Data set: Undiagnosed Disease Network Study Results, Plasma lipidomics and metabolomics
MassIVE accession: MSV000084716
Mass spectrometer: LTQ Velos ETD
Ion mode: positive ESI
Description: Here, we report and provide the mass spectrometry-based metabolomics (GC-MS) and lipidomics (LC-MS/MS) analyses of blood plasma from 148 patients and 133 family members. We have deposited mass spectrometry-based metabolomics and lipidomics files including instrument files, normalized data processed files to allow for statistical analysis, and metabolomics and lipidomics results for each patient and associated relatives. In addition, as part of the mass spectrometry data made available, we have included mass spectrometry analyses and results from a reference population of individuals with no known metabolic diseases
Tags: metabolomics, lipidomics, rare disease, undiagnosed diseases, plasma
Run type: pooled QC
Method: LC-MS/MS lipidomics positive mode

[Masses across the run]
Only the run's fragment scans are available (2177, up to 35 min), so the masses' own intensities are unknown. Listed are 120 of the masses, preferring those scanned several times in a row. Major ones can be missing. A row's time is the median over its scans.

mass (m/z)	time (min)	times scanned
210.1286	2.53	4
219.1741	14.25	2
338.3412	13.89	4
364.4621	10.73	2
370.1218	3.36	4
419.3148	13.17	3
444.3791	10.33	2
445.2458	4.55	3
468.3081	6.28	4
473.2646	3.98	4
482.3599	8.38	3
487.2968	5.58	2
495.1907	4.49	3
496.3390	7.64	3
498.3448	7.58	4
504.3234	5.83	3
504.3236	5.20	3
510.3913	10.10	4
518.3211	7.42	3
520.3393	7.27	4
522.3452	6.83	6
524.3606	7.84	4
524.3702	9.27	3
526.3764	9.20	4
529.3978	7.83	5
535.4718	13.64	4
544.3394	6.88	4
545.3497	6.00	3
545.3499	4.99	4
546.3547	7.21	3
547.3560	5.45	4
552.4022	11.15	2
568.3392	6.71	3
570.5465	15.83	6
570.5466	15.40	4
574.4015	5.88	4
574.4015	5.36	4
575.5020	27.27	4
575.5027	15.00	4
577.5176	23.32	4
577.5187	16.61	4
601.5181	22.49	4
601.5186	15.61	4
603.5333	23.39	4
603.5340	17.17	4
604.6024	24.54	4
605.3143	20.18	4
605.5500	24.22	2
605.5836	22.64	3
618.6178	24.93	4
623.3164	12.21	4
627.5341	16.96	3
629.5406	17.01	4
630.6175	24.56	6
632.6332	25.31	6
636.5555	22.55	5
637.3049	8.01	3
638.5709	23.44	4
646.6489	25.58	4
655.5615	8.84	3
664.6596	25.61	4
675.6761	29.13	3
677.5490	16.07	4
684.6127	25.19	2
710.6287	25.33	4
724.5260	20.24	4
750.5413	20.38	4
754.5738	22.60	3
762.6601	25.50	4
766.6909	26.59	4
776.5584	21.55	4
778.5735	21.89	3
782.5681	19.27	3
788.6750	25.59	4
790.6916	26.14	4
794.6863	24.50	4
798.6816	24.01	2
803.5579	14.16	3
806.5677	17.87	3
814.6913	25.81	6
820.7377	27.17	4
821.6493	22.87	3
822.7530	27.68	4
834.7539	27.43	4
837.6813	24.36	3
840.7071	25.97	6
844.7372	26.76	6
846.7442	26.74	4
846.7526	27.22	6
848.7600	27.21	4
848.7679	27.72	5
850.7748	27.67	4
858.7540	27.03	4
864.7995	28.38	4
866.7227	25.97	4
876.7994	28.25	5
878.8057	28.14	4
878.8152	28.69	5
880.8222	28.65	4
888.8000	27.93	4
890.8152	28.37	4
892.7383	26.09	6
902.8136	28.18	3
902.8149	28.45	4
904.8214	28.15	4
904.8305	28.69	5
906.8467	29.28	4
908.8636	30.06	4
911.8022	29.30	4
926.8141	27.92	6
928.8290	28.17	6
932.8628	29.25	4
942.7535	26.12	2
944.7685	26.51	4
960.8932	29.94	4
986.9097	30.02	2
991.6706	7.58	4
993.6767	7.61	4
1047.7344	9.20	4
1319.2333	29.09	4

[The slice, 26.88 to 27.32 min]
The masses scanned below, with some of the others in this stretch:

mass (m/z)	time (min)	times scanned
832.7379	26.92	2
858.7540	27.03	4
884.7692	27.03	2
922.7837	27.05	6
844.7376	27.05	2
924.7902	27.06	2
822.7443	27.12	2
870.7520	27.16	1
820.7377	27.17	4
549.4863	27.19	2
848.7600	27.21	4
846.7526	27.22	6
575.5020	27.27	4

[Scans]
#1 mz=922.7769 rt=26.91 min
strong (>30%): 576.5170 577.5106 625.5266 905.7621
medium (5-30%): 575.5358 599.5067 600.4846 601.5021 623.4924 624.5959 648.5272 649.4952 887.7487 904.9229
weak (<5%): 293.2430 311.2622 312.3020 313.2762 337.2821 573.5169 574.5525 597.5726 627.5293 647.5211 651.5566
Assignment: Ion formula probably C59H102NO6+. The selected precursor is its M+2 isotope peak.

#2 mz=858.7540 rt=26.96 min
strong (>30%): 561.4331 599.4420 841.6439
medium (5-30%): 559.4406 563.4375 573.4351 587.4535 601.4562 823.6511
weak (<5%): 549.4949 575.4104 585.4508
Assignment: Ion formula probably C54H100NO6+. A better scan would help confirm this. Much of the strong signal is not assigned to this ion.

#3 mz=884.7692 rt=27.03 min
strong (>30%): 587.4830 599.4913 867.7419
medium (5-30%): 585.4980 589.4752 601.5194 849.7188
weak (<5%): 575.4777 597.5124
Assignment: Ion formula probably C56H102NO6+. Confidence 0.77.
Fragment ions: 599.4913 C38H65NO4+•; 601.5194 C39H69O4+; 867.7419 C56H99O6+ (loss of NH3)

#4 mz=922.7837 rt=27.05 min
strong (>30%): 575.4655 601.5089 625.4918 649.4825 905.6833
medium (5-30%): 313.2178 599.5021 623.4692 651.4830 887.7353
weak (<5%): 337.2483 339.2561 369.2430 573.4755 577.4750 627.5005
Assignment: Ion formula probably C59H104NO6+. Much of the strong signal is not assigned to this ion.

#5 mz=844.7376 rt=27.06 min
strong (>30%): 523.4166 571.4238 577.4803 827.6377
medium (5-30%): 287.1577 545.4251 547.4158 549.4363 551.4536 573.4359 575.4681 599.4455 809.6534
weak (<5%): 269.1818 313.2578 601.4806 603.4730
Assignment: Ion formula probably C53H98NO6+. A better scan would help confirm this. Much of the strong signal is not assigned to this ion.

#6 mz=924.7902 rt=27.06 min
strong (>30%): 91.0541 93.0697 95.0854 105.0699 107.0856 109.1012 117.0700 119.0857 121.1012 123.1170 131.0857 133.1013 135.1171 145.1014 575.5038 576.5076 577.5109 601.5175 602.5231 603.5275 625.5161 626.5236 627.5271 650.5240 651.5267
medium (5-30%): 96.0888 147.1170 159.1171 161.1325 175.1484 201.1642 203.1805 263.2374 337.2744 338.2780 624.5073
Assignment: Ion formula probably C59H104NO6+.

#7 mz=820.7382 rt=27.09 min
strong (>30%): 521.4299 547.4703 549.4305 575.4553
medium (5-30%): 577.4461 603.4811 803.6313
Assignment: Composition C51H98NO6+; not identified further. A better scan would help confirm this. Much of the strong signal is not assigned to this ion.

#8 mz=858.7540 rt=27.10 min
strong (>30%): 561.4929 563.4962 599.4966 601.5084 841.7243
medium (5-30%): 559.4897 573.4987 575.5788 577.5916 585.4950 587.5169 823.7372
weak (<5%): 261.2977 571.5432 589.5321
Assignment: Composition C54H100NO6+; not identified further.

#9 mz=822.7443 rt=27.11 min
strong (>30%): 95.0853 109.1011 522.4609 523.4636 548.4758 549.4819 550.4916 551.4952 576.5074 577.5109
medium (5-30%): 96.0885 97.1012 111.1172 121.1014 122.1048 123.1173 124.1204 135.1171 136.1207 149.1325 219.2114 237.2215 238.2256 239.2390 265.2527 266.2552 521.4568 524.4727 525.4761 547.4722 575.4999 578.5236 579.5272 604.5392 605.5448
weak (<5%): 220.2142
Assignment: Composition C51H98NO6+; not identified further. The selected precursor is its M+2 isotope peak.

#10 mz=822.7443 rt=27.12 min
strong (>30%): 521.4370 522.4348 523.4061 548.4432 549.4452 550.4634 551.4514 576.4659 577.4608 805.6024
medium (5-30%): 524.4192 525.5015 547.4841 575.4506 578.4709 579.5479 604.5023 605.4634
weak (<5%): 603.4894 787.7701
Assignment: Ion formula probably C51H98NO6+. The selected precursor is its M+2 isotope peak.

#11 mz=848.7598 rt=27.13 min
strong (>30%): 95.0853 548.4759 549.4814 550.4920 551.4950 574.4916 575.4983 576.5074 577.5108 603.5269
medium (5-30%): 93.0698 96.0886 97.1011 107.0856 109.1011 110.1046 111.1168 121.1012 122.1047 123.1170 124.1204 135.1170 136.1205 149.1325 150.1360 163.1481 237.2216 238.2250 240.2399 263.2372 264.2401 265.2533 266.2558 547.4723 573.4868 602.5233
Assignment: Composition C53H100NO6+; not identified further. The selected precursor is its M+2 isotope peak.

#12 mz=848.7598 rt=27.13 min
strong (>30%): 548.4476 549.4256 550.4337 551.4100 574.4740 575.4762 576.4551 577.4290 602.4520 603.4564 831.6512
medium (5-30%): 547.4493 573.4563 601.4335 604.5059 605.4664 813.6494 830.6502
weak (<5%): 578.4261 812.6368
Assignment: Ion formula probably C53H100NO6+. The selected precursor is its M+2 isotope peak.

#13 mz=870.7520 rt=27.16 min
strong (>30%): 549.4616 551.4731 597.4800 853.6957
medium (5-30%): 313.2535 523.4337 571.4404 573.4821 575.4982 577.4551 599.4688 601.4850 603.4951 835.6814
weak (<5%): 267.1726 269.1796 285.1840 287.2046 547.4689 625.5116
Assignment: Composition C55H100NO6+; not identified further.

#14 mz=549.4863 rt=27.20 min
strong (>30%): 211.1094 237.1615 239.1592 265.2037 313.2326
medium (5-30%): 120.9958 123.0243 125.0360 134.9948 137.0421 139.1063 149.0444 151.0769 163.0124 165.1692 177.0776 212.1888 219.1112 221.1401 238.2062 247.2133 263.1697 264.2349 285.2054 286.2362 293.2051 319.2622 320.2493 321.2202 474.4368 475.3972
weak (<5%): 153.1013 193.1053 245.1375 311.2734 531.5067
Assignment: Composition C35H65O4+; not identified further. A better scan would help confirm this. Much of the strong signal is not assigned to this ion.

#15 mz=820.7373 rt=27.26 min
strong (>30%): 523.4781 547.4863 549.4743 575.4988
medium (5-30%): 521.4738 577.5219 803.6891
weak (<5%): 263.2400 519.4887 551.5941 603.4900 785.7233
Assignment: Composition C51H98NO6+; not identified further.

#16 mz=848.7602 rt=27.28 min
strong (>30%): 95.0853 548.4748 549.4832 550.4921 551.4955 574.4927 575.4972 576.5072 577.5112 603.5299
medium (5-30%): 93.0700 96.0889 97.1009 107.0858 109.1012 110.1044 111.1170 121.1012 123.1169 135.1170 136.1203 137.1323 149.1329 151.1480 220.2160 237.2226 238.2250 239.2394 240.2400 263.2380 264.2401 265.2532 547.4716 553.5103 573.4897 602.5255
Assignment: Composition C53H100NO6+; not identified further. The selected precursor is its M+2 isotope peak.

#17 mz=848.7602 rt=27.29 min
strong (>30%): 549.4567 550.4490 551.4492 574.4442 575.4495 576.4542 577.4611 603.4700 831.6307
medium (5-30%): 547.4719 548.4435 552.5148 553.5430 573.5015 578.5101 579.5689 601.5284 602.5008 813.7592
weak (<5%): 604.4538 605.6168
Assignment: Composition C53H100NO6+; not identified further. The selected precursor is its M+2 isotope peak.

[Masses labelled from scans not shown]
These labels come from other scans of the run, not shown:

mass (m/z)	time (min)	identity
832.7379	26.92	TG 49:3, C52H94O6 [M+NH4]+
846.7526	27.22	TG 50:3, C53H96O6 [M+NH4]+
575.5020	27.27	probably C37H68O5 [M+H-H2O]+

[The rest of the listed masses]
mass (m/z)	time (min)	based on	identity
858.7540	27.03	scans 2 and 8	tentatively C54H100NO6+ (the spectrum may be mixed)
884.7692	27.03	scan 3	tentatively C56H102NO6+
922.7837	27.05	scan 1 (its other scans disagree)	perhaps an isotope peak of C59H102NO6+
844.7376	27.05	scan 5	tentatively C53H98NO6+ (the spectrum may be mixed)
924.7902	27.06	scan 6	perhaps an isotope peak of C59H104NO6+
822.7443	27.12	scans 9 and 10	perhaps an isotope peak of C51H98NO6+
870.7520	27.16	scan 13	probably C55H100NO6+
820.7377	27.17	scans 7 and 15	probably C51H98NO6+ (the spectrum may be mixed)
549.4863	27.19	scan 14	probably C35H65O4+ (the spectrum may be mixed)
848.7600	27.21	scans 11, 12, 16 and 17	perhaps an isotope peak of C53H100NO6+